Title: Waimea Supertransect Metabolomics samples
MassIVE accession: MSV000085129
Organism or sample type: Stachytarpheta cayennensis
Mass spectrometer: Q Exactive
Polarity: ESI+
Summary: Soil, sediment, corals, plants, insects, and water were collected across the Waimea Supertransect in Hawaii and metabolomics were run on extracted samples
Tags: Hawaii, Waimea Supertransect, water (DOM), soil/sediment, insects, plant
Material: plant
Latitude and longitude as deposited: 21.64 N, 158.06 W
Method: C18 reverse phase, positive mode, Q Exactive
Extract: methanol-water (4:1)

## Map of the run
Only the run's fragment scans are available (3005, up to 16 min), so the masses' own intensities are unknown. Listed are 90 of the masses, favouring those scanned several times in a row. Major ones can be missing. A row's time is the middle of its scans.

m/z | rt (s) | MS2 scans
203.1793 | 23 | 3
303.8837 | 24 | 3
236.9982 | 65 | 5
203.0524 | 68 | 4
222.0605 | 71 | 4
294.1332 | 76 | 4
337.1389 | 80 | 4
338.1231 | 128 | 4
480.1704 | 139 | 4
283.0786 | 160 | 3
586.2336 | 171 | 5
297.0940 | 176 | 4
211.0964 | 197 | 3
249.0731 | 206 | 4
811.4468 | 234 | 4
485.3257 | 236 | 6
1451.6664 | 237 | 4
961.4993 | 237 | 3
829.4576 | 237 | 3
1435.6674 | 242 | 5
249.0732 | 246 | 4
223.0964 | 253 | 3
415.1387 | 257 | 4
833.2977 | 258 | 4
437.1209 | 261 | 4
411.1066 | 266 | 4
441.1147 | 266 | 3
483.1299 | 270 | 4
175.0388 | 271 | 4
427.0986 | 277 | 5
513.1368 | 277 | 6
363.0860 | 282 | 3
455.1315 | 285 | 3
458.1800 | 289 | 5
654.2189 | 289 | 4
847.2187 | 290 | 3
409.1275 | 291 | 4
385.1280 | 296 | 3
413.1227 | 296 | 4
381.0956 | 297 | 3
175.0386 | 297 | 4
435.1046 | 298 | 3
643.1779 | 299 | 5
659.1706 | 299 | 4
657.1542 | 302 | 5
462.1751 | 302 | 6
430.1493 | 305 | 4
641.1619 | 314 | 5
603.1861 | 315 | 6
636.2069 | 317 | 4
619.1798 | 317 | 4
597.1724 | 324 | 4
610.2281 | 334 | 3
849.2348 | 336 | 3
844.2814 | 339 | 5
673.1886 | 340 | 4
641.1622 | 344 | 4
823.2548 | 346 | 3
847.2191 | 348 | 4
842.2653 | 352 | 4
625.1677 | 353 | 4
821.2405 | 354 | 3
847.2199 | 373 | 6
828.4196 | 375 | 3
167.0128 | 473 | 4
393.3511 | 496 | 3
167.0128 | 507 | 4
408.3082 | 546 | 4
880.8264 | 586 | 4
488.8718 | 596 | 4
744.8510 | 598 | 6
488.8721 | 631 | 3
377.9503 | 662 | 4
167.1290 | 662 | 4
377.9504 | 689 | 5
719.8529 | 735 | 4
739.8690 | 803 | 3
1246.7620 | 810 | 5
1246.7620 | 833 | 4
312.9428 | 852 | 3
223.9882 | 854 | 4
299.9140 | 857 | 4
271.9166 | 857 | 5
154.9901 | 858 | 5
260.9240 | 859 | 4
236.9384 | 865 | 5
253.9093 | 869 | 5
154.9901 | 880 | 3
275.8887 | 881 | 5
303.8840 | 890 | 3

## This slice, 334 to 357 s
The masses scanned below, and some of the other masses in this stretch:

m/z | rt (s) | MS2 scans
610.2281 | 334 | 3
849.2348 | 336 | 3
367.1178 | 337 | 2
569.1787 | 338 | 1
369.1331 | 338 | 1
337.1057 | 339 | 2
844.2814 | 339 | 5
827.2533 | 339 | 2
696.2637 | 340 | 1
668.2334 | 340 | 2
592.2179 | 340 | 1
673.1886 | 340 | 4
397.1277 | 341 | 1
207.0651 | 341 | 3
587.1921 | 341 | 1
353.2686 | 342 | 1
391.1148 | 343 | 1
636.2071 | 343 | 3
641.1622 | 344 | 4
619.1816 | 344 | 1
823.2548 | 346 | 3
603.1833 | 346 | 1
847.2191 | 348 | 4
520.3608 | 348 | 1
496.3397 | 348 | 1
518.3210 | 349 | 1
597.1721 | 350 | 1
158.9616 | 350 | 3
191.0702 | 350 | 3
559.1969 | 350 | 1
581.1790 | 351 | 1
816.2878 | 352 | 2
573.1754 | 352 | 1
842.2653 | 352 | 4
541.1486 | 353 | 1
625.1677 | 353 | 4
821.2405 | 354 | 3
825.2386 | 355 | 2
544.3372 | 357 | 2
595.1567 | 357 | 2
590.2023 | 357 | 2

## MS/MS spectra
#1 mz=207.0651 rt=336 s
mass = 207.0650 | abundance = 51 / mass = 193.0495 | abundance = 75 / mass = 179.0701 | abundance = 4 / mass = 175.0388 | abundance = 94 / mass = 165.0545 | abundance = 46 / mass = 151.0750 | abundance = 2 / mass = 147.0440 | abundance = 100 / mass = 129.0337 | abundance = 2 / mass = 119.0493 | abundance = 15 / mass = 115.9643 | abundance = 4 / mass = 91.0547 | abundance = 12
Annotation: The ion is C11H11O4+. Confidence 1.00.
Peaks:
- 91.0547 = C7H7+
- 119.0493 = C8H7O+
- 147.0440 = C9H7O2+
- 165.0545 = C9H9O3+
- 175.0388 = C10H7O3+
- 179.0701 = C10H11O3+
- 193.0495 = C10H9O4+
- 207.0650 = C11H11O4+ precursor

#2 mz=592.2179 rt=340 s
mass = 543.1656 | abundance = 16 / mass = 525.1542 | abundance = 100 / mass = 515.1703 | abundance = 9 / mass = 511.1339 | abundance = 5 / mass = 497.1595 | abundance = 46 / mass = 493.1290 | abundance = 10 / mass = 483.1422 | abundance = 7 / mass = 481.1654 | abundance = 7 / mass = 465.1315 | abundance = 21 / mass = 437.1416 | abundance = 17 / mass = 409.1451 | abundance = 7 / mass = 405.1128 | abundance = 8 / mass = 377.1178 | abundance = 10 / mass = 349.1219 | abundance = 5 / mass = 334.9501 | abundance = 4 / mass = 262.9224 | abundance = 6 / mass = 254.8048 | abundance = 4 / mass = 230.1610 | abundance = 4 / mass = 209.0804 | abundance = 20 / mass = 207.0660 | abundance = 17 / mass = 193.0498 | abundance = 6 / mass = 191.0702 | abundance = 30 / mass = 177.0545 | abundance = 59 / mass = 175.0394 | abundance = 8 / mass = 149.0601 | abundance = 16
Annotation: Likely formula C32H30O10 ([M+NH4]+, ion C32H34NO10+). Confidence 0.84.
Peaks:
- 149.0601 = C9H9O2+
- 175.0394 = C10H7O3+
- 177.0545 = C10H9O3+
- 191.0702 = C11H11O3+
- 193.0498 = C10H9O4+
- 207.0660 = C11H11O4+
- 209.0804 = C11H13O4+
- 349.1219 = C25H17O2+
- 409.1451 = C27H21O4+
- 481.1654 = C30H25O6+
- 493.1290 = C30H21O7+
- 497.1595 = C30H25O7+
- 515.1703 = C30H27O8+
- 525.1542 = C31H25O8+
- 543.1656 = C31H27O9+

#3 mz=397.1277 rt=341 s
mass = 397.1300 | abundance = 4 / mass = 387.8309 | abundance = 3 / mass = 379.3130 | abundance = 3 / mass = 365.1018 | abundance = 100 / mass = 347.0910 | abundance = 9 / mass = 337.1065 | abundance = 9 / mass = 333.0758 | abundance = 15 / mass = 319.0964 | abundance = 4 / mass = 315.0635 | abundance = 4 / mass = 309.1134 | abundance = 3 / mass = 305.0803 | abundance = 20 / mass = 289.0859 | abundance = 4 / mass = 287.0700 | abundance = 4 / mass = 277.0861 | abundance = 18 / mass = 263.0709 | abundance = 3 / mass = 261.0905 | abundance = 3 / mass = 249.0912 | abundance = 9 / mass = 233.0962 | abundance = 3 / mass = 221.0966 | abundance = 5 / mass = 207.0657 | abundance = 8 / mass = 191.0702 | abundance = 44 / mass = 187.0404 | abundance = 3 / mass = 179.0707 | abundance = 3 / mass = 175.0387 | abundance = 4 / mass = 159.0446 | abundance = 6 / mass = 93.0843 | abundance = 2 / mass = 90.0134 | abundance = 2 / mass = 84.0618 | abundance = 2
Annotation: The ion is C22H21O7+. Confidence 0.99.
Peaks:
- 159.0446 = C10H7O2+
- 175.0387 = C10H7O3+
- 191.0702 = C11H11O3+
- 207.0657 = C11H11O4+
- 221.0966 = C16H13O+
- 249.0912 = C17H13O2+
- 277.0861 = C18H13O3+
- 287.0700 = C19H11O3+
- 289.0859 = C19H13O3+
- 305.0803 = C19H13O4+
- 319.0964 = C20H15O4+
- 333.0758 = C20H13O5+
- 337.1065 = C20H17O5+
- 347.0910 = C21H15O5+
- 365.1018 = C21H17O6+
- 397.1300 = C22H21O7+ precursor

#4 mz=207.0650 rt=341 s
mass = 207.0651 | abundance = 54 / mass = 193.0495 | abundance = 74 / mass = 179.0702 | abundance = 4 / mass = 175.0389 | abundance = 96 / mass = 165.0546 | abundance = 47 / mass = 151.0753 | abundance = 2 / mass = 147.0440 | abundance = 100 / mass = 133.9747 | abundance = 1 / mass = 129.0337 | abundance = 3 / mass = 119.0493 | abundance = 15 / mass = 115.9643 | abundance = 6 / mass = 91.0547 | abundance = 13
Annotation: The ion is C11H11O4+. Confidence 1.00.
Peaks:
- 91.0547 = C7H7+
- 119.0493 = C8H7O+
- 147.0440 = C9H7O2+
- 165.0546 = C9H9O3+
- 175.0389 = C10H7O3+
- 179.0702 = C10H11O3+
- 193.0495 = C10H9O4+
- 207.0651 = C11H11O4+ precursor

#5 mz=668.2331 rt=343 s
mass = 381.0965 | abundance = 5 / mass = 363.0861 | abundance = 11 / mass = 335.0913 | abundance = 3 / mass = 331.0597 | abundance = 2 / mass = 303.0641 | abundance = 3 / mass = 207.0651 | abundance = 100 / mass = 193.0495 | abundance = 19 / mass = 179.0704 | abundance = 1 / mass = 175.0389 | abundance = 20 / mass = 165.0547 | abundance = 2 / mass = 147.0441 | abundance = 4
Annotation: Ion formula probably C34H38NO13+. Confidence 0.70.
Peaks:
- 147.0441 = C9H7O2+
- 175.0389 = C10H7O3+
- 193.0495 = C10H9O4+
- 207.0651 = C11H11O4+
- 363.0861 = C21H15O6+
- 381.0965 = C21H17O7+

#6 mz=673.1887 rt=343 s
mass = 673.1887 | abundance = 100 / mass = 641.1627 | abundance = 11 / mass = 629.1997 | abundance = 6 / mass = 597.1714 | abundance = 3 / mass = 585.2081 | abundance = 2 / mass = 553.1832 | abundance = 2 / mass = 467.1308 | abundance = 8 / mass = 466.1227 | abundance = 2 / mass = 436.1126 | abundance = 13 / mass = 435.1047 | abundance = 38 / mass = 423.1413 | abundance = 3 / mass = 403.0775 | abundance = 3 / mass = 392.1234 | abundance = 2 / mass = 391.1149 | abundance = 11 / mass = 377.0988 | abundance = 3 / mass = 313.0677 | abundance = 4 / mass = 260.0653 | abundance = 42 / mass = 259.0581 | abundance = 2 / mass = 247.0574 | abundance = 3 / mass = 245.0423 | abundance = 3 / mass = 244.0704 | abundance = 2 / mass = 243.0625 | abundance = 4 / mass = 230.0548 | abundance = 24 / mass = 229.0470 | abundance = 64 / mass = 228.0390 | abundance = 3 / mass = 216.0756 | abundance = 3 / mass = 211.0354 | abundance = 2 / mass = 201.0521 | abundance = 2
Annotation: Likely formula C34H34O13 ([M+Na]+, ion C34H34NaO13+). Confidence 0.93. Class: Benzene and substituted derivatives.
Peaks:
- 229.0470 = C11H10NaO4+
- 230.0548 = C11H11NaO4+•
- 243.0625 = C12H12NaO4+
- 245.0423 = C11H10NaO5+
- 247.0574 = C11H12NaO5+
- 260.0653 = C12H13NaO5+•
- 391.1149 = C21H20NaO6+
- 423.1413 = C22H24NaO7+
- 435.1047 = C22H20NaO8+
- 436.1126 = C22H21NaO8+•
- 467.1308 = C23H24NaO9+
- 629.1997 = C33H34NaO11+
- 641.1627 = C33H30NaO12+
- 673.1887 = C34H34NaO13+ precursor

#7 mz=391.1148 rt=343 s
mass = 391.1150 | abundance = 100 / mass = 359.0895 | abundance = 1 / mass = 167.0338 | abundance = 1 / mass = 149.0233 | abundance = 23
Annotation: Ion formula probably C21H20NaO6+. Confidence 0.80.
Peaks:
- 149.0233 = C8H5O3+
- 167.0338 = C8H7O4+
- 391.1150 = C21H20NaO6+ precursor

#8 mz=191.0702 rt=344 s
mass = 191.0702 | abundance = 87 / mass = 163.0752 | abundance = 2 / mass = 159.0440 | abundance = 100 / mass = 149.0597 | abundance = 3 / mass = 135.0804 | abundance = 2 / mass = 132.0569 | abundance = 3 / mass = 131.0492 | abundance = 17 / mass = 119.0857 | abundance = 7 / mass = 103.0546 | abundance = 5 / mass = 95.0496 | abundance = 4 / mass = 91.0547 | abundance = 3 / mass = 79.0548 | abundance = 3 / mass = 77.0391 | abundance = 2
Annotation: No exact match. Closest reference: Sinapyl alcohol, COc1cc(C=CCO)cc(OC)c1O ([M+H-H2O]+ 193.0859), shifted by -2.0157 (-H2). 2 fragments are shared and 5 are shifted. That gives C11H11O3+. The formula is firmer than the structure.
Peaks:
- 77.0391 = C6H5+
- 79.0548 = C6H7+
- 91.0547 = C7H7+
- 95.0496 = C6H7O+
- 103.0546 = C8H7+
- 119.0857 = C9H11+
- 131.0492 = C9H7O+
- 135.0804 = C9H11O+
- 149.0597 = C9H9O2+
- 159.0440 = C10H7O2+
- 163.0752 = C10H11O2+
- 191.0702 = C11H11O3+ precursor

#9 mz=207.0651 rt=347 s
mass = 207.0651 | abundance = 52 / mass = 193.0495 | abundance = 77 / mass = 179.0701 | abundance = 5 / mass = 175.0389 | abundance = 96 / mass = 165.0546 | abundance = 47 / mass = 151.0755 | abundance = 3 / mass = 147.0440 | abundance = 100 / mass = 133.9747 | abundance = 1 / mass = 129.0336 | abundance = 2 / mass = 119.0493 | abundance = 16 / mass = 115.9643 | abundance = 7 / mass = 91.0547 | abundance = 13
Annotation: The ion is C11H11O4+. Confidence 1.00.
Peaks:
- 91.0547 = C7H7+
- 119.0493 = C8H7O+
- 147.0440 = C9H7O2+
- 165.0546 = C9H9O3+
- 175.0389 = C10H7O3+
- 179.0701 = C10H11O3+
- 193.0495 = C10H9O4+
- 207.0651 = C11H11O4+ precursor

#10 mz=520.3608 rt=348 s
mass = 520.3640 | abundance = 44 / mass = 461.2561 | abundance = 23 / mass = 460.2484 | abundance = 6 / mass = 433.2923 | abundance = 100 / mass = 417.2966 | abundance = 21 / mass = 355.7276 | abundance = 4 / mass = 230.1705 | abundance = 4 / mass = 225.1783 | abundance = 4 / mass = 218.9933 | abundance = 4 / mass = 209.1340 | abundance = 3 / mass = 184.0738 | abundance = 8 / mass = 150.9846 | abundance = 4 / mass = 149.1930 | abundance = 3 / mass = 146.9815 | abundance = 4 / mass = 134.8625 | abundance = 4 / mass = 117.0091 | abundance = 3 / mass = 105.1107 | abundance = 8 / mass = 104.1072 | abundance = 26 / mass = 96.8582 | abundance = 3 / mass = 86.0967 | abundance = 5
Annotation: Ion formula probably C28H51NNaO6+. A better scan would help confirm this. Confidence 0.69.
Peaks:
- 86.0967 = C5H12N+
- 104.1072 = C5H14NO+
- 433.2923 = C24H42NaO5+
- 520.3640 = C28H51NNaO6+ precursor

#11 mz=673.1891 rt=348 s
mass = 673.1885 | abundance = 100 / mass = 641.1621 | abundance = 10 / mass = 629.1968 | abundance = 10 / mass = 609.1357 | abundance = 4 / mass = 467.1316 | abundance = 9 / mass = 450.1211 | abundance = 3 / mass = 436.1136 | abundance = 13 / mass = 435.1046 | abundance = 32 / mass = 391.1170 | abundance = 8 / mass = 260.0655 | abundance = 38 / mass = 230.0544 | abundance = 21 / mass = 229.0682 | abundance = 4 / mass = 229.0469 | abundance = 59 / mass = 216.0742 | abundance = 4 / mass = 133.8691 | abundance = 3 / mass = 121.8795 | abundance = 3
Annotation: Likely formula C34H34O13 ([M+Na]+, ion C34H34NaO13+). Confidence 0.91.
Peaks:
- 229.0469 = C11H10NaO4+
- 229.0682 = C8H14NaO6+
- 230.0544 = C11H11NaO4+•
- 260.0655 = C12H13NaO5+•
- 435.1046 = C22H20NaO8+
- 436.1136 = C22H21NaO8+•
- 467.1316 = C23H24NaO9+
- 641.1621 = C33H30NaO12+
- 673.1885 = C34H34NaO13+ precursor

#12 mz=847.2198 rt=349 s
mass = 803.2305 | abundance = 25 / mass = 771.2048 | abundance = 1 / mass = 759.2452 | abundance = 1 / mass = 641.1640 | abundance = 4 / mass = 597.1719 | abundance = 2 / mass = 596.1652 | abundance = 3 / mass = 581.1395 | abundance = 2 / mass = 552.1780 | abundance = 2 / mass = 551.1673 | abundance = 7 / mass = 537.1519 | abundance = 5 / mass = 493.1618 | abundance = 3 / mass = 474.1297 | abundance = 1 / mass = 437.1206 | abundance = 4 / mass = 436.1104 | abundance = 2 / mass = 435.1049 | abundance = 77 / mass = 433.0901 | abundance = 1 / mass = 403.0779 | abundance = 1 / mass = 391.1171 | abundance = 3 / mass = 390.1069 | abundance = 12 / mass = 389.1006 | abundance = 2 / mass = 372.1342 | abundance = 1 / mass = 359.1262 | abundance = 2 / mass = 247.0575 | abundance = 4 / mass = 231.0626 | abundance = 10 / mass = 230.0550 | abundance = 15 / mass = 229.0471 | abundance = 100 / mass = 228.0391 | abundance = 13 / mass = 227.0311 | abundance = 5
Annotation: Ion formula probably C44H40NaO16+. Another ion of the same compound would help confirm this. Confidence 0.55.
Peaks:
- 227.0311 = C11H8NaO4+
- 228.0391 = C11H9NaO4+•
- 229.0471 = C11H10NaO4+
- 230.0550 = C11H11NaO4+•
- 231.0626 = C11H12NaO4+
- 390.1069 = C21H19NaO6+•
- 435.1049 = C22H20NaO8+
- 537.1519 = C30H26NaO8+
- 551.1673 = C31H28NaO8+
- 641.1640 = C33H30NaO12+
- 803.2305 = C43H40NaO14+

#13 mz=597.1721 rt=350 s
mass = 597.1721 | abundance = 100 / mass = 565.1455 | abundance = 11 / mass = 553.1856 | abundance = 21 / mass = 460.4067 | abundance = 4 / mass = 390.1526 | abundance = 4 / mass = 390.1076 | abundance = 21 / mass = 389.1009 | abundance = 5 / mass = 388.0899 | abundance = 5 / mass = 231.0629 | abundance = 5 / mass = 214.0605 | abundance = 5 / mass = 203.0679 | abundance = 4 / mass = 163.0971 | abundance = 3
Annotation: Likely formula C32H30O10 ([M+Na]+, ion C32H30NaO10+). Another ion of the same compound would help confirm this. Confidence 0.70.
Peaks:
- 163.0971 = C7H15O4+
- 203.0679 = C10H12NaO3+
- 214.0605 = C11H11NaO3+•
- 231.0629 = C11H12NaO4+
- 389.1009 = C21H18NaO6+
- 390.1076 = C21H19NaO6+•
- 553.1856 = C31H30NaO8+
- 597.1721 = C32H30NaO10+ precursor

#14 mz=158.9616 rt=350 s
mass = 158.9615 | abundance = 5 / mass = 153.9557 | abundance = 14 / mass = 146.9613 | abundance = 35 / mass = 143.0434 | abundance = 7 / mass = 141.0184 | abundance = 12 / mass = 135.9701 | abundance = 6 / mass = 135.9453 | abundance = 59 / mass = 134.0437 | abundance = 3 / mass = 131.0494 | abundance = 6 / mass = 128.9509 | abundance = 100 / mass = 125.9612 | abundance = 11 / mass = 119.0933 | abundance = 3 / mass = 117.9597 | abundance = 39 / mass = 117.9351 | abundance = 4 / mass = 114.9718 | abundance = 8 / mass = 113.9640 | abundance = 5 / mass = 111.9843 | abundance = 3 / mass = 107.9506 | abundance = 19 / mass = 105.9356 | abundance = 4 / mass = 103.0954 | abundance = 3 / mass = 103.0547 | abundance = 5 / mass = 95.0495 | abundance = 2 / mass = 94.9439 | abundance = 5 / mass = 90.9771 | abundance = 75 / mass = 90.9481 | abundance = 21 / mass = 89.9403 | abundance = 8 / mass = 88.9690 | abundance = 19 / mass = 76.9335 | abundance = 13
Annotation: Reads as salt cluster ion. Confidence 0.80.

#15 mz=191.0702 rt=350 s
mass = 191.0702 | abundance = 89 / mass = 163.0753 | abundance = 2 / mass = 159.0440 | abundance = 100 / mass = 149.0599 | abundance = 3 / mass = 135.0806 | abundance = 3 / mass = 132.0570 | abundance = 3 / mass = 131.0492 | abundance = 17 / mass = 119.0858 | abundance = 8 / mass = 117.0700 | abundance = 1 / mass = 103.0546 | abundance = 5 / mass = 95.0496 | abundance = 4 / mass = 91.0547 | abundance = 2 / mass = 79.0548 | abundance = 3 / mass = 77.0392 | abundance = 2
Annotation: Level 3: related to the [M+H-H2O]+ ion of Sinapyl alcohol, COc1cc(C=CCO)cc(OC)c1O, with -H2 (-2.0157 Da). (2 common, 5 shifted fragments) That gives C11H11O3+. The scaffold is a hypothesis.
Peaks:
- 77.0392 = C6H5+
- 79.0548 = C6H7+
- 91.0547 = C7H7+
- 95.0496 = C6H7O+
- 103.0546 = C8H7+
- 117.0700 = C9H9+
- 119.0858 = C9H11+
- 131.0492 = C9H7O+
- 135.0806 = C9H11O+
- 149.0599 = C9H9O2+
- 159.0440 = C10H7O2+
- 163.0753 = C10H11O2+
- 191.0702 = C11H11O3+ precursor

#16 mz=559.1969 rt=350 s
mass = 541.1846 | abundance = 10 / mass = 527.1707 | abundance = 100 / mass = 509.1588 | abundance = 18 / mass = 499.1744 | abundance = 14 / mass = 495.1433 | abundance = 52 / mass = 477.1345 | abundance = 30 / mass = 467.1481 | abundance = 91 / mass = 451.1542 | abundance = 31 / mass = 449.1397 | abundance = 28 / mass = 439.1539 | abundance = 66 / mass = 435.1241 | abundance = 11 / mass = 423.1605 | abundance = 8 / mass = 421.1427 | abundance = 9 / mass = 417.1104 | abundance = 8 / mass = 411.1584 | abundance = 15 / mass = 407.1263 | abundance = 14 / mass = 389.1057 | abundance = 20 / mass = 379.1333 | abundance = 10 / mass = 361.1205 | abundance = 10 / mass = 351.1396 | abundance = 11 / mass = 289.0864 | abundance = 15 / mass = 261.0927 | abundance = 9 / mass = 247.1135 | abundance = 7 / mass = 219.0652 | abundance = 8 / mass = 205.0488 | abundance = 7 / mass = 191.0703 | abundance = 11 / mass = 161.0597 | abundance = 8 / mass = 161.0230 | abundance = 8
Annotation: Likely formula C32H30O9 ([M+H]+, ion C32H31O9+). Confidence 0.81.
Peaks:
- 161.0230 = C9H5O3+
- 161.0597 = C10H9O2+
- 191.0703 = C11H11O3+
- 219.0652 = C12H11O4+
- 289.0864 = C19H13O3+
- 351.1396 = C25H19O2+
- 379.1333 = C26H19O3+
- 411.1584 = C27H23O4+
- 421.1427 = C28H21O4+
- 423.1605 = C28H23O4+
- 439.1539 = C28H23O5+
- 449.1397 = C29H21O5+
- 451.1542 = C29H23O5+
- 467.1481 = C29H23O6+
- 477.1345 = C30H21O6+
- 495.1433 = C30H23O7+
- 499.1744 = C30H27O7+
- 509.1588 = C31H25O7+
- 527.1707 = C31H27O8+

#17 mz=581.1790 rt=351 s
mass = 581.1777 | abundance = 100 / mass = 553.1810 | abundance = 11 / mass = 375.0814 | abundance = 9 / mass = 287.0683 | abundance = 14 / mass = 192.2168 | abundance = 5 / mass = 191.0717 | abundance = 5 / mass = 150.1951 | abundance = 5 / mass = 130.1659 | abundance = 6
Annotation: Elutes with scan 16, and the two masses fit one molecule, C32H30O9, as [M+H]+ there and [M+Na]+ here. So this ion is probably C32H30NaO9+.

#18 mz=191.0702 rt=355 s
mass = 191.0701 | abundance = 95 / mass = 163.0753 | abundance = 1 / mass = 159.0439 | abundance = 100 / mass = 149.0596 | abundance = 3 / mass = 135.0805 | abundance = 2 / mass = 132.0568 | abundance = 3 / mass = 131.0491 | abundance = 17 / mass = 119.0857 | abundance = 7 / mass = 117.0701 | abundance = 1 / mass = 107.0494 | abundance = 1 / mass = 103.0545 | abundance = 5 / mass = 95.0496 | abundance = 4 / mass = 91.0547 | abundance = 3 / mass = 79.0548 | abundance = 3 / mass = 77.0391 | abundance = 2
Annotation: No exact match. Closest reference: Sinapyl alcohol, COc1cc(C=CCO)cc(OC)c1O ([M+H-H2O]+ 193.0859), shifted by -2.0157 (-H2). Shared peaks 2, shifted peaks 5. Ion formula C11H11O3+. The link is tentative.
Peaks:
- 77.0391 = C6H5+
- 79.0548 = C6H7+
- 91.0547 = C7H7+
- 95.0496 = C6H7O+
- 103.0545 = C8H7+
- 107.0494 = C7H7O+
- 117.0701 = C9H9+
- 119.0857 = C9H11+
- 131.0491 = C9H7O+
- 135.0805 = C9H11O+
- 149.0596 = C9H9O2+
- 159.0439 = C10H7O2+
- 163.0753 = C10H11O2+
- 191.0701 = C11H11O3+ precursor

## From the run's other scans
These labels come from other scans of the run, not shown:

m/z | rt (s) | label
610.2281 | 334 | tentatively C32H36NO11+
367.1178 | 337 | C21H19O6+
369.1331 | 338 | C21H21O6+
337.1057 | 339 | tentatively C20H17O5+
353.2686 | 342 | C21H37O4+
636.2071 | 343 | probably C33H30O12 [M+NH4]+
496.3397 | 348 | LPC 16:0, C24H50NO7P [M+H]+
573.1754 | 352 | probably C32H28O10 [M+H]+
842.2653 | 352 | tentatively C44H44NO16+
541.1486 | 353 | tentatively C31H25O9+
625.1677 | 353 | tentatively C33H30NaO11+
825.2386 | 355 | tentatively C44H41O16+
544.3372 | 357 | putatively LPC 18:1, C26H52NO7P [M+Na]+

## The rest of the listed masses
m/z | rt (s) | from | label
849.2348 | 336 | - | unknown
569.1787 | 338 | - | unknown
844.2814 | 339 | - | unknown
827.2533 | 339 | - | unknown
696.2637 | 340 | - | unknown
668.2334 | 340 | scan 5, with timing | probably [M+NH4]+ of the molecule that gives 673.1886 (C34H34O13)
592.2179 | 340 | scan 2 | probably C32H30O10 [M+NH4]+
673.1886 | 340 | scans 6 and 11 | probably C34H34O13 [M+Na]+
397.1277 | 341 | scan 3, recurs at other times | C22H21O7+ (perhaps background, or a peak's tail)
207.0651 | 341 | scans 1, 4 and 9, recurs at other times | C11H11O4+ (perhaps background, or a peak's tail)
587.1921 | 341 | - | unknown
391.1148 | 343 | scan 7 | tentatively C21H20NaO6+
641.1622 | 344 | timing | probably [M+Na]+ of the molecule that gives 636.2071 (C33H30O12)
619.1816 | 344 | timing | probably [M+H]+ of the molecule that gives 636.2071 (C33H30O12)
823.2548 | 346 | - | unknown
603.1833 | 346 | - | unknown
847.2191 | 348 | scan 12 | tentatively C44H40NaO16+
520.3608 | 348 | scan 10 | tentatively C28H51NNaO6+
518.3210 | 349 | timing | probably [M+Na]+ of the molecule that gives 496.3397 (LPC 16:0)
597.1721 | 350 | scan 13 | probably C32H30O10 [M+Na]+
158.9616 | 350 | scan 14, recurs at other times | probably a salt cluster ion (perhaps background, or a peak's tail)
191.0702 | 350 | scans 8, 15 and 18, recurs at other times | C11H11O3+ (perhaps background, or a peak's tail)
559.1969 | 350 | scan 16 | probably C32H30O9 [M+H]+
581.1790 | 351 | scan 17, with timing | probably [M+Na]+ of the molecule that gives 559.1969 (C32H30O9)
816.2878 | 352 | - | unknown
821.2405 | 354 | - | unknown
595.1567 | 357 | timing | probably [M+Na]+ of the molecule that gives 573.1754 (C32H28O10)
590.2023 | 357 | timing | probably [M+NH4]+ of the molecule that gives 573.1754 (C32H28O10)

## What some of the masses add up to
- At 340 s, 2 masses probably come from one molecule, C34H34O13: 673.1886 [M+Na]+ and 668.2334 [M+NH4]+.
- At 343 s, 3 masses probably come from one molecule, C33H30O12: 636.2071 [M+NH4]+, 619.1816 [M+H]+ and 641.1622 [M+Na]+.
- At 348 s, 2 masses probably come from one molecule, LPC 16:0 (C24H50NO7P): 496.3397 [M+H]+ and 518.3210 [M+Na]+.
- At 350 s, 2 masses probably come from one molecule, C32H30O9: 559.1969 [M+H]+ and 581.1790 [M+Na]+.
- At 352 s, 3 masses probably come from one molecule, C32H28O10: 573.1754 [M+H]+, 595.1567 [M+Na]+ and 590.2023 [M+NH4]+.